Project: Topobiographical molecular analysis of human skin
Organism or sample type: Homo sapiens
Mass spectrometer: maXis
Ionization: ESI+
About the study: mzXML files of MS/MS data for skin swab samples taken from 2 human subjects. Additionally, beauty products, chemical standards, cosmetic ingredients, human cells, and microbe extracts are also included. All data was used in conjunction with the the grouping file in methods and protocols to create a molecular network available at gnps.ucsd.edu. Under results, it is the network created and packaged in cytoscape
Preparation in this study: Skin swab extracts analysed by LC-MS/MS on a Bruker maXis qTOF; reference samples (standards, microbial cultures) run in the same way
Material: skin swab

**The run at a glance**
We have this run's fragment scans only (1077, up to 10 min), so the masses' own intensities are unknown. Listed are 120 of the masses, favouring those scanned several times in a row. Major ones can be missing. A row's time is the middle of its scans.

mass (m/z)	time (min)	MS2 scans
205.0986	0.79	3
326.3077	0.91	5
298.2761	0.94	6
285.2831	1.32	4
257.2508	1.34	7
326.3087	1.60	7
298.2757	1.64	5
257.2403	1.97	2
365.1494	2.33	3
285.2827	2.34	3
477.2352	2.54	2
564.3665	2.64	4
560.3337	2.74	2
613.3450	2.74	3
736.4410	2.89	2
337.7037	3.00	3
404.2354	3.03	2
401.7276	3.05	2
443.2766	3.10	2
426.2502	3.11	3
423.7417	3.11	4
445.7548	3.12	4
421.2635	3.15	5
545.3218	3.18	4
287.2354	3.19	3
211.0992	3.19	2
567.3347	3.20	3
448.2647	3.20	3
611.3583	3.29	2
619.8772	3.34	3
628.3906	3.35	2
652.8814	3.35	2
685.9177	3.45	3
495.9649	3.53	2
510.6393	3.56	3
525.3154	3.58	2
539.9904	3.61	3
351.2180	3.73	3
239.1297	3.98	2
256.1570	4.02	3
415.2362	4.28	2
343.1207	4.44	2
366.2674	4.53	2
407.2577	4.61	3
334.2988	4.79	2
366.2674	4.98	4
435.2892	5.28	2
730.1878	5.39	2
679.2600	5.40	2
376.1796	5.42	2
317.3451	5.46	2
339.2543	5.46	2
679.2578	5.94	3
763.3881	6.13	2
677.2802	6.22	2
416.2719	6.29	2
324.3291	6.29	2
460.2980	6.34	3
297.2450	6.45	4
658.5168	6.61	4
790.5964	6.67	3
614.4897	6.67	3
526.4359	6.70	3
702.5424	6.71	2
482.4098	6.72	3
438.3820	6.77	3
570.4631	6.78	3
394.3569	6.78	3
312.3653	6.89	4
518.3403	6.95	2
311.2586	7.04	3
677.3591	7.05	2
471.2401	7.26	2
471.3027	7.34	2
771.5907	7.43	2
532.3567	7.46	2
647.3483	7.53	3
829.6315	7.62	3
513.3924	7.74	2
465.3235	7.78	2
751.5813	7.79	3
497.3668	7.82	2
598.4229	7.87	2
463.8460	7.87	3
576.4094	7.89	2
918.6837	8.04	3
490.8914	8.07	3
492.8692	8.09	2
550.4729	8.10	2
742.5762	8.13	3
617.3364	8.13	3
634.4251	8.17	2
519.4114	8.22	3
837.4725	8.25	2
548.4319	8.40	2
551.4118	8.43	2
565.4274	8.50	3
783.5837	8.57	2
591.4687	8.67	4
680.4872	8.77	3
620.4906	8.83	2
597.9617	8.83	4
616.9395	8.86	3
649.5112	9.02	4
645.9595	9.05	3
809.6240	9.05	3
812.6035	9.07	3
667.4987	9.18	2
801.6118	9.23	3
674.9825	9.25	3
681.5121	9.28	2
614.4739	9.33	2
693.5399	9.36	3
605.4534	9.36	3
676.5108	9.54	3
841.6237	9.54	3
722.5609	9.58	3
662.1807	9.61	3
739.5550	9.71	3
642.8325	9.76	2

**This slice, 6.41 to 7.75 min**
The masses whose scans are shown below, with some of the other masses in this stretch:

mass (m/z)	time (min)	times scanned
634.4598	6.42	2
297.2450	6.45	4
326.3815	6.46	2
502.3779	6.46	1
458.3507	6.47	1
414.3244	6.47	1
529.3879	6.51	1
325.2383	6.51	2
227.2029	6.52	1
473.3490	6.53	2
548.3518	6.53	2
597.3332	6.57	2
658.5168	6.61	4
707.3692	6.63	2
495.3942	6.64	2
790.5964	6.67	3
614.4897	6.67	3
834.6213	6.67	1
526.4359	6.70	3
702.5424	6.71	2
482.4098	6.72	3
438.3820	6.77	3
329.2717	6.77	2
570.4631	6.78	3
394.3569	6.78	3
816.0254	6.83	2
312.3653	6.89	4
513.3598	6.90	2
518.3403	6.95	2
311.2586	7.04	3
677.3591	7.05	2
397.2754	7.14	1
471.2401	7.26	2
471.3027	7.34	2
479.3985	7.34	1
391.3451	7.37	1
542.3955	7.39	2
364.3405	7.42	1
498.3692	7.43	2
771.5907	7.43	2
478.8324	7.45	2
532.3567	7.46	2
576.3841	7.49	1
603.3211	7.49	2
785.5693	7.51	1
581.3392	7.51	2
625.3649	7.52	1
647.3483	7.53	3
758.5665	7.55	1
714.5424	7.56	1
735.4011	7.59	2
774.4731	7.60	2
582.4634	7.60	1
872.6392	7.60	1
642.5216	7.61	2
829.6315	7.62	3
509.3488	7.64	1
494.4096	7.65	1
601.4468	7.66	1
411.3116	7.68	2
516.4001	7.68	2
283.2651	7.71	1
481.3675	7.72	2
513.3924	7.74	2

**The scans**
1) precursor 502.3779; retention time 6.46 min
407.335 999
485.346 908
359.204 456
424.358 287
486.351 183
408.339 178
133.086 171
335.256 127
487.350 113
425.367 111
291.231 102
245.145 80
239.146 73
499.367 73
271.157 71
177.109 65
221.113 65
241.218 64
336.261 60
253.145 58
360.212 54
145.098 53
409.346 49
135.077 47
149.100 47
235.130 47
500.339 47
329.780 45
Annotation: C27H52NO7+; most likely C27H48O7 as [M+NH4]+. No structure assigned. This scan alone may not settle the call.
Peak assignments:
  235.130 C14H19O3+
  239.146 C10H23O6+
  359.204 C18H31O7+
  407.335 C22H47O6+
  485.346 C27H49O7+
Possible structures for C27H48O7 [M+NH4]+ (probability):
  11% CCCCCCC(C)(C)c1ccc(OCCOCCOCCOCCOCCOCCO)cc1
  3% CCCCCCCCCc1ccc(OCCOCCOCCOCCOCCOCCO)cc1
  86% none of these

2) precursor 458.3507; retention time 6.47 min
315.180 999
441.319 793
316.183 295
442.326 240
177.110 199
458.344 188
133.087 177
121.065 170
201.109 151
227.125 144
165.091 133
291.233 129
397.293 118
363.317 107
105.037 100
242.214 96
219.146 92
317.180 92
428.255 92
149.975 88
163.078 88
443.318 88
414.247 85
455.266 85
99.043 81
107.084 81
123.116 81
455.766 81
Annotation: C25H48NO6+; most likely C25H44O6 as [M+NH4]+. No structure assigned. This scan alone may not settle the call.
Peak assignments:
  99.043 C5H7O2+
  107.084 C8H11+
  121.065 C8H9O+
  123.116 C9H15+
  165.091 C10H13O2+
  201.109 C10H17O4+
  227.125 C12H19O4+
  315.180 C16H27O6+
  397.293 C23H41O5+
  441.319 C25H45O6+
  458.344 C25H48NO6+ (precursor)
Possible structures for C25H44O6 [M+NH4]+ (probability):
  34% CCCCCCC(C)(C)c1ccc(OCCOCCOCCOCCOCCO)cc1
  4% CCCCCCCCCc1ccc(OCCOCCOCCOCCOCCO)cc1
  3% CCCCCC(C)(CC)c1ccc(OCCOCCOCCOCCOCCO)cc1
  59% none of these

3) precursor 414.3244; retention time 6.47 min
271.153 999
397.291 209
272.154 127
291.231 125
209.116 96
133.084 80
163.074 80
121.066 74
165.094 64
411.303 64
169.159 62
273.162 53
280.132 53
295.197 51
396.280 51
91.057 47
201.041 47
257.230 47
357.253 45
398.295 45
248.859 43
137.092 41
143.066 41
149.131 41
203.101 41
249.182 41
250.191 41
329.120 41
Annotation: C23H44NO5+; most likely C23H40O5 as [M+NH4]+. No structure assigned.
Peak assignments:
  121.066 C8H9O+
  149.131 C11H17+
  163.074 C10H11O2+
  169.159 C11H21O+
  209.116 C12H17O3+
  271.153 C14H23O5+
  397.291 C23H41O5+
Possible structures for C23H40O5 [M+NH4]+ (probability):
  49% CCCCCCC(C)(C)c1ccc(OCCOCCOCCOCCO)cc1
  11% nonoxynol 4, CCCCCCCCCc1ccc(OCCOCCOCCOCCO)cc1
  40% none of these

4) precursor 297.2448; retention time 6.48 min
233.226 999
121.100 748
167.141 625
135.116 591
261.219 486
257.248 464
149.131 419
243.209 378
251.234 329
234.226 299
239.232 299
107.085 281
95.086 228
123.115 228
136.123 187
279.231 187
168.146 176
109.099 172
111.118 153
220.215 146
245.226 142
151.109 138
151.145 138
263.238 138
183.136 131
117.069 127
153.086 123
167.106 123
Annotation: Tentative composition C18H33O3+.
Peak assignments:
  95.086 C7H11+
  107.085 C8H11+
  109.099 C8H13+
  111.118 C8H15+
  117.069 C9H9+
  121.100 C9H13+
  123.115 C9H15+
  135.116 C10H15+
  149.131 C11H17+
  151.109 C10H15O+
  167.106 C10H15O2+
  167.141 C11H19O+
  183.136 C11H19O2+
  233.226 C17H29+
  243.209 C18H27+
  251.234 C17H31O+
  261.219 C18H29O+
  279.231 C18H31O2+

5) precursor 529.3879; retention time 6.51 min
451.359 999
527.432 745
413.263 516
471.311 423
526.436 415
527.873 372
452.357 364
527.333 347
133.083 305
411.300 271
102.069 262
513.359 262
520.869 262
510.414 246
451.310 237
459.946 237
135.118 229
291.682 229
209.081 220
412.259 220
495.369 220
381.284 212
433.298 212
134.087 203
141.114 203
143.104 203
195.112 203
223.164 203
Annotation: Tentative composition C33H53O5+.

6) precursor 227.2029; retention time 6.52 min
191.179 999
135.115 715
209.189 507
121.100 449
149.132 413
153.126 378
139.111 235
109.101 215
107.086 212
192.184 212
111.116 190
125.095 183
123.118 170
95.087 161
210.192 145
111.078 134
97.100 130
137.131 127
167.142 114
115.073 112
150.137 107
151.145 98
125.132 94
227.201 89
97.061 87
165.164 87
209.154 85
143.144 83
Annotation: [M+H]+ of C14H26O2; a weak lead is delta-Tetradecalactone, CCCCCCCCCC1CCCC(=O)O1 or something close to it.
Peak assignments:
  95.087 C7H11+
  97.100 C7H13+
  107.086 C8H11+
  109.101 C8H13+
  111.116 C8H15+
  115.073 C6H11O2+
  121.100 C9H13+
  123.118 C9H15+
  125.095 C8H13O+
  125.132 C9H17+
  137.131 C10H17+
  139.111 C9H15O+
  143.144 C9H19O+
  149.132 C11H17+
  153.126 C10H17O+
  165.164 C12H21+
  167.142 C11H19O+
  191.179 C14H23+
  209.189 C14H25O+
  227.201 C14H27O2+ (precursor)
Possible structures for C14H26O2 [M+H]+ (probability):
  36% delta-Tetradecalactone, CCCCCCCCCC1CCCC(=O)O1
  7% gamma-Tetradecalactone, CCCCCCCCCCC1CCC(=O)O1
  4% 8-heptyloxocan-2-one, CCCCCCCC1CCCCCC(=O)O1
  53% none of these

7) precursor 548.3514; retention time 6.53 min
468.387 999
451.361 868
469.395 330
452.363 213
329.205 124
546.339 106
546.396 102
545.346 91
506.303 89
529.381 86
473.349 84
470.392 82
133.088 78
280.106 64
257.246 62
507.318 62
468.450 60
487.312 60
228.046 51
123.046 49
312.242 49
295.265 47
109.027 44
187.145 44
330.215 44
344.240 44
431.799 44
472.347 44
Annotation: Tentative composition C24H54NO10S+. This scan alone may not settle the call.

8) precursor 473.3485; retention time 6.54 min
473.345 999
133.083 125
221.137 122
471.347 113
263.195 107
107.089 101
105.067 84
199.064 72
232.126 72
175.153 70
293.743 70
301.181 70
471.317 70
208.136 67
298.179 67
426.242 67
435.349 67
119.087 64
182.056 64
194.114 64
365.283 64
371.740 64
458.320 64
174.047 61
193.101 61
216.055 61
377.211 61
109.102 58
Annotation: Tentative composition C26H49O7+. This scan alone may not settle the call.

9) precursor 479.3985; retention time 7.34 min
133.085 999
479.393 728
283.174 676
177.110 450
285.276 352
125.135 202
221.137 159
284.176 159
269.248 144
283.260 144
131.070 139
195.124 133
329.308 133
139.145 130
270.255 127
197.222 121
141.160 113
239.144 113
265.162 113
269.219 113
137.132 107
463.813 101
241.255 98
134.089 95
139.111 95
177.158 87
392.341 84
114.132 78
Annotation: Tentative composition C26H55O7+.
Peak assignments:
  131.070 C6H11O3+
  137.132 C10H17+
  139.111 C9H15O+
  265.162 C12H25O6+
  283.174 C12H27O7+
  285.276 C18H37O2+
  479.393 C26H55O7+ (precursor)
Possible structures for C26H54O7 [M+H]+ (probability):
  29% 3,6,9,12,15,18-Hexaoxadotriacontan-1-ol, CCCCCCCCCCCCCCOCCOCCOCCOCCOCCOCCO
  6% CCCCCCCCCCCCCCC(O)COCCOCCOCCOCCOCCO
  3% CCCCCCCCOCCOCCOCCOCCOCCOCCOCCCCCC
  62% none of these

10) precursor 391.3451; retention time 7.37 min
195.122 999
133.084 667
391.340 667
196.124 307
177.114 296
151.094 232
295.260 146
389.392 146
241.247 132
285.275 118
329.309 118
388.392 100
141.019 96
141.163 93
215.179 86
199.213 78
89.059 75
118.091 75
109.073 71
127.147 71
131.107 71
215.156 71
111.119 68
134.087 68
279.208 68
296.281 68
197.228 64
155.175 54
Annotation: [M+H]+ of C22H46O5; a weak lead is 2-[2-[2-(2-tetradecoxyethoxy)ethoxy]ethoxy]ethanol, CCCCCCCCCCCCCCOCCOCCOCCOCCO or something close to it. Likely class: Organooxygen compounds.
Peak assignments:
  127.147 C9H19+
  131.107 C7H15O2+
  141.163 C10H21+
  151.094 C6H15O4+
  195.122 C8H19O5+
  215.179 C16H23+
  285.275 C18H37O2+
  295.260 C19H35O2+
  391.340 C22H47O5+ (precursor)

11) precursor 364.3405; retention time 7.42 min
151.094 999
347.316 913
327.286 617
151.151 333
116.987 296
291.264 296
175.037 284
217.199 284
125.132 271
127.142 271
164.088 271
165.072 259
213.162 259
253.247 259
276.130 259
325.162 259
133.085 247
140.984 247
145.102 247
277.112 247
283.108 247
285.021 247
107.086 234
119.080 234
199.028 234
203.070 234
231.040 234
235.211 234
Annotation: Ion formula C20H46NO4+; adduct and structure open. This scan alone may not settle the call. Much of the strong signal is not assigned to this ion.

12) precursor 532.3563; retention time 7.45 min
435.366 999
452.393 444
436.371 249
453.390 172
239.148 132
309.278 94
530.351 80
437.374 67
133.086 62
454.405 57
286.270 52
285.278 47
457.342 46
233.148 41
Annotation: Tentative composition C24H54NO9S+. This scan alone may not settle the call.
Peak assignments:
  133.086 C6H13O3+
  239.148 C10H23O6+
  285.278 C18H37O2+
  286.270 C17H36NO2+
  435.366 C24H51O6+
Possible structures for C24H50O9S [M+NH4]+ (probability):
  33% CCCCCCCCCCCCCCOCCOCCOCCOCCOCCOS(=O)(=O)O
  67% none of these

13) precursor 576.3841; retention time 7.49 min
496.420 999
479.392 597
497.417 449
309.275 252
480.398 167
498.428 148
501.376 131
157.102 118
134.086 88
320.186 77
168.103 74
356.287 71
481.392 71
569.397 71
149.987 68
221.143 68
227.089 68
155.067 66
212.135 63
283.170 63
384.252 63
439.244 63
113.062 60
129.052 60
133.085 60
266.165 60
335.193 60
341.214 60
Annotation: Tentative composition C26H58NO10S+.

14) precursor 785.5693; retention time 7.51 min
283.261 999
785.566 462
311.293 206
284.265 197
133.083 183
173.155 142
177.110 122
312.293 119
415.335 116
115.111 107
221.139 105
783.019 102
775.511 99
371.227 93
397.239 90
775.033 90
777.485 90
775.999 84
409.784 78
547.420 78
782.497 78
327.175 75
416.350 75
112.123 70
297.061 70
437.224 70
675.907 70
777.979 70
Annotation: [M+H]+ of C40H80O14; a weak lead is CCCCCCCCCCCCCCCC(=O)OCCOCCOCCOCCOCCOCCOCCOCCOCCOCCOCCOCCO or something close to it. This scan alone may not settle the call.
Peak assignments:
  115.111 C7H15O+
  177.110 C8H17O4+
  221.139 C10H21O5+
  283.261 C18H35O2+
  297.061 C13H13O8+
  311.293 C20H39O2+
  371.227 C16H35O9+
  547.420 C30H59O8+
  785.566 C40H81O14+ (precursor)

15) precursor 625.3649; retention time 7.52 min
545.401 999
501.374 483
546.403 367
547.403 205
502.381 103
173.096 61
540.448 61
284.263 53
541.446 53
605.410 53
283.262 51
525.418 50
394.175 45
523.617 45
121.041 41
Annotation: [M+Na]+ of C28H58O11S; a weak lead is CCCCCCCCCCCCCCOCCOCCOCCOCCOCCOCCOCCOS(=O)(=O)O or something close to it. This scan alone may not settle the call.
Peak assignments:
  173.096 C12H13O+
  283.262 C18H35O2+
  501.374 C26H54NaO7+
  545.401 C28H58NaO8+

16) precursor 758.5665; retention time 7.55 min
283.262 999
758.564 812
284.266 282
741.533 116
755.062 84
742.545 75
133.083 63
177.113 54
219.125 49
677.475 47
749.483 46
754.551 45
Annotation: [M+NH4]+ of C38H76O13; a weak lead is CCCCCCCCCCCCCCCC(=O)OCCOCCOCCOCCOCCOCCOCCOCCOCCOCCOCCO or something close to it. This scan alone may not settle the call.
Peak assignments:
  177.113 C8H17O4+
  283.262 C18H35O2+
  677.475 C36H69O11+
  741.533 C38H77O13+
  758.564 C38H80NO13+ (precursor)

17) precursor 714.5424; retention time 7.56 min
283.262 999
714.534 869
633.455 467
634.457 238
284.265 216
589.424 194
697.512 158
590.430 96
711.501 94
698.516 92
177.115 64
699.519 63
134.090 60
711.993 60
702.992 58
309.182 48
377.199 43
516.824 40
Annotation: Tentative composition C36H76NO12+. This scan alone may not settle the call.
Peak assignments:
  283.262 C18H35O2+
  309.182 C21H25O2+
  633.455 C34H65O10+
  697.512 C36H73O12+
  714.534 C36H76NO12+ (precursor)
Possible structures for C36H72O12 [M+NH4]+ (probability):
  45% CCCCCCCCCCCCCCCC(=O)OCCOCCOCCOCCOCCOCCOCCOCCOCCOCCO
  55% none of these

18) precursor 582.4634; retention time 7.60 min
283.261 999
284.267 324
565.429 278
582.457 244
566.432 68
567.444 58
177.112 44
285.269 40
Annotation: [M+NH4]+ of C30H60O9; probably CCCCCCCCCCCCCCCC(=O)OCCOCCOCCOCCOCCOCCOCCO or a near isomer. Likely class: Fatty Acyls.
Peak assignments:
  177.112 C8H17O4+
  283.261 C18H35O2+
  565.429 C30H61O9+
  582.457 C30H64NO9+ (precursor)

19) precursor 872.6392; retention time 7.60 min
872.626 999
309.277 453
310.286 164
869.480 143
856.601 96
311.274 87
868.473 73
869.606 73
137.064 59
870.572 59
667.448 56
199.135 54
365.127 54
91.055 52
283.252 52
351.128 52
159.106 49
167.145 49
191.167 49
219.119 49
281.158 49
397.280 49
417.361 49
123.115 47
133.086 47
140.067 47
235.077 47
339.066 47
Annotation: Tentative composition C48H91NO10P+. This ion alone may not settle the call.
Peak assignments:
  91.055 C7H7+
  123.115 C9H15+
  219.119 C10H19O5+
  281.158 C12H25O7+
  309.277 C20H37O2+
  311.274 C23H35+
  667.448 C34H68O10P+
  856.601 C47H87NO10P+
  872.626 C48H91NO10P+ (precursor)

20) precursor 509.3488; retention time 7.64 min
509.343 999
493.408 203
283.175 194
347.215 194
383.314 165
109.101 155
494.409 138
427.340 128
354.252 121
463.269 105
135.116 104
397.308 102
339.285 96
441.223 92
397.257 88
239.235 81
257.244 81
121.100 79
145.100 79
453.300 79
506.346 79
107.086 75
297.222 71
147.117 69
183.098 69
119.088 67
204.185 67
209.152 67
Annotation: Tentative composition C27H50NaO7+. This ion alone may not settle the call.
Peak assignments:
  107.086 C8H11+
  109.101 C8H13+
  121.100 C9H13+
  135.116 C10H15+
  147.117 C11H15+
  183.098 C8H16NaO3+
  239.235 C16H31O+
  257.244 C16H33O2+
  283.175 C12H27O7+
  347.215 C19H32NaO4+
  509.343 C27H50NaO7+ (precursor)

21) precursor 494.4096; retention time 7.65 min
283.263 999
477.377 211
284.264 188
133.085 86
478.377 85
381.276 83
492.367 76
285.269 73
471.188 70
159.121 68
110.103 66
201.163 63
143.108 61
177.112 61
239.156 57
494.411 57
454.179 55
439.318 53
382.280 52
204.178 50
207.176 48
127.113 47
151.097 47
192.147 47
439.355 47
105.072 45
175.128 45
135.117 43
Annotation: Tentative composition C26H56NO7+. This scan alone may not settle the call. Much of the strong signal is not assigned to this ion.

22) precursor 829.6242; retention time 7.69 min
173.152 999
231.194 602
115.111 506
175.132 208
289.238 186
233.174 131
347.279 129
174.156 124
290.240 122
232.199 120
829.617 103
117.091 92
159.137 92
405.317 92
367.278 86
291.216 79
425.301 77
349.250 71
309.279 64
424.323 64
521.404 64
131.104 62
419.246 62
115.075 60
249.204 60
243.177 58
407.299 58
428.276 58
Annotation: C43H89O14+; most likely C43H88O14 as [M+H]+. No structure assigned. Likely class: Organooxygen compounds.
Peak assignments:
  115.075 C6H11O2+
  115.111 C7H15O+
  117.091 C6H13O2+
  131.104 C7H15O2+
  159.137 C9H19O2+
  173.152 C10H21O2+
  175.132 C9H19O3+
  231.194 C13H27O3+
  233.174 C12H25O4+
  249.204 C13H29O4+
  289.238 C16H33O4+
  291.216 C15H31O5+
  309.279 C20H37O2+
  347.279 C19H39O5+
  349.250 C25H33O+
  367.278 C22H39O4+
  407.299 C21H43O7+
  425.301 C28H41O3+
  521.404 C28H57O8+
  829.617 C43H89O14+ (precursor)
Possible structures for C43H88O14 [M+H]+ (probability):
  18% CCCCOC(C)COC(C)COC(C)COC(C)COC(C)COC(C)COC(C)COC(C)COC(C)COC(C)COC(C)COC(C)COC(C)CO
  8% CCCCOCC(C)OCC(C)OCC(C)OCC(C)OCC(C)OCC(C)OCC(C)OCC(C)OCC(C)OCC(C)OCC(C)OCC(C)OCC(C)O (in silico)
  5% CCCCOCCCOCCCOCCCOCCCOCCCOCCCOCCCOCCCOCCCOCCCOCCCOCCCOCCCO
  69% none of these

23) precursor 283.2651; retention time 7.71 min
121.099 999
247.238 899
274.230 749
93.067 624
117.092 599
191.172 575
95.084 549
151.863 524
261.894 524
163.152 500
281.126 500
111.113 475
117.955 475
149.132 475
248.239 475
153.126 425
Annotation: Tentative composition C18H35O2+. This scan alone may not settle the call. Much of the strong signal is not assigned to this ion.

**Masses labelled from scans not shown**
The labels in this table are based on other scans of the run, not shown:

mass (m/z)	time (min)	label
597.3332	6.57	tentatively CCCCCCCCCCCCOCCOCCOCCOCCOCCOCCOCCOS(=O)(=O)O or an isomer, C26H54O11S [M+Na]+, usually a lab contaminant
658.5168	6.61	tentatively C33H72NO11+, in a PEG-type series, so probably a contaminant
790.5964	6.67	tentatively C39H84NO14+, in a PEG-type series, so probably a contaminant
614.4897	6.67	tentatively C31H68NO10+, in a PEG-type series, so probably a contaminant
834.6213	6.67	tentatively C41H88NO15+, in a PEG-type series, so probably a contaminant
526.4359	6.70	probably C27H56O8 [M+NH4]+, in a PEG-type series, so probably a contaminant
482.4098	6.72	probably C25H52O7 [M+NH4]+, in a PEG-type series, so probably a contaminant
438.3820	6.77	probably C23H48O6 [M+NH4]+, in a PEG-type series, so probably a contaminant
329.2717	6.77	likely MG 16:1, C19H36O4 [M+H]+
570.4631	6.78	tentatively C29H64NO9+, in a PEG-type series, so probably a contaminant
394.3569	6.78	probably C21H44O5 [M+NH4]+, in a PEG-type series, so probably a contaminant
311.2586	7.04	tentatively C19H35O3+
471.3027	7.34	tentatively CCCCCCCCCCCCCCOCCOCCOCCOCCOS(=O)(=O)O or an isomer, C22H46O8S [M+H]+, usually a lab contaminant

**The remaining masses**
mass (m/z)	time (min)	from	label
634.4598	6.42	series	probably an ethoxylated polymer, one of a series with steps of C2H4O
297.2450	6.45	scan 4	tentatively C18H33O3+
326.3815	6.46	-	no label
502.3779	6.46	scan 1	probably C27H48O7 [M+NH4]+, in a PEG-type series, so probably a contaminant
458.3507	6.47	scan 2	probably C25H44O6 [M+NH4]+, in a PEG-type series, so probably a contaminant
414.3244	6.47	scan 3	probably C23H40O5 [M+NH4]+, in a PEG-type series, so probably a contaminant
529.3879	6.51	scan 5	tentatively C33H53O5+
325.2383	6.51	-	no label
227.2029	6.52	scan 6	tentatively delta-Tetradecalactone or an isomer, C14H26O2 [M+H]+
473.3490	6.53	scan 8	tentatively C26H49O7+
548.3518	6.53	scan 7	tentatively C24H54NO10S+
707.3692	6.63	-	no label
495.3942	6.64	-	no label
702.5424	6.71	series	probably an ethoxylated polymer, one of a series with steps of C2H4O
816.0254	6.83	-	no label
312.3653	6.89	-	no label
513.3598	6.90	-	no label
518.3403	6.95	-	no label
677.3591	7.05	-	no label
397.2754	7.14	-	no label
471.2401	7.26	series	probably an ethoxylated polymer, one of a series with steps of C2H4O
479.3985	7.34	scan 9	tentatively C26H55O7+
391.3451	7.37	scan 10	tentatively 2-[2-[2-(2-tetradecoxyethoxy)ethoxy]ethoxy]ethanol or an isomer, C22H46O5 [M+H]+, usually a lab contaminant
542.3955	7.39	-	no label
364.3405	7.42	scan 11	probably C20H46NO4+ (the spectrum may be mixed)
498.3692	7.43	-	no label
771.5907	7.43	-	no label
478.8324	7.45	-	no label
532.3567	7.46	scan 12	tentatively C24H54NO9S+
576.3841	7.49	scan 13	tentatively C26H58NO10S+
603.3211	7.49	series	probably an ethoxylated polymer, one of a series with steps of C2H4O
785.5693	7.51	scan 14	tentatively CCCCCCCCCCCCCCCC(=O)OCCOCCOCCOCCOCCOCCOCCOCCOCCOCCOCCOCCO or an isomer, C40H80O14 [M+H]+, usually a lab contaminant
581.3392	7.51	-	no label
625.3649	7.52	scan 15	tentatively CCCCCCCCCCCCCCOCCOCCOCCOCCOCCOCCOCCOS(=O)(=O)O or an isomer, C28H58O11S [M+Na]+, usually a lab contaminant
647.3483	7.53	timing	probably [M+2Na-H]+ of the molecule that gives 625.3649 (C28H58O11S), usually a lab contaminant
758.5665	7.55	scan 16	tentatively CCCCCCCCCCCCCCCC(=O)OCCOCCOCCOCCOCCOCCOCCOCCOCCOCCOCCO or an isomer, C38H76O13 [M+NH4]+, usually a lab contaminant
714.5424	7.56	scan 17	tentatively C36H76NO12+
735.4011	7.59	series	probably an ethoxylated polymer, one of a series with steps of C2H4O
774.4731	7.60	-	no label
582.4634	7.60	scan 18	likely CCCCCCCCCCCCCCCC(=O)OCCOCCOCCOCCOCCOCCOCCO or an isomer, C30H60O9 [M+NH4]+, usually a lab contaminant
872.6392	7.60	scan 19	tentatively C48H91NO10P+
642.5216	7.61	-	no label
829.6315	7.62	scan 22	probably C43H88O14 [M+H]+
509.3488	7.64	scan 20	tentatively C27H50NaO7+
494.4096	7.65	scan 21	tentatively C26H56NO7+ (the spectrum may be mixed)
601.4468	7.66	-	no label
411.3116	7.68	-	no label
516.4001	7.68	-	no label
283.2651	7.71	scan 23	tentatively C18H35O2+ (the spectrum may be mixed)
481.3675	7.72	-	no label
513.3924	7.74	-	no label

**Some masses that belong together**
- At 7.52 min, 2 masses probably come from one molecule, tentatively CCCCCCCCCCCCCCOCCOCCOCCOCCOCCOCCOCCOS(=O)(=O)O or an isomer (C28H58O11S), usually a lab contaminant: 625.3649 [M+Na]+ and 647.3483 [M+2Na-H]+.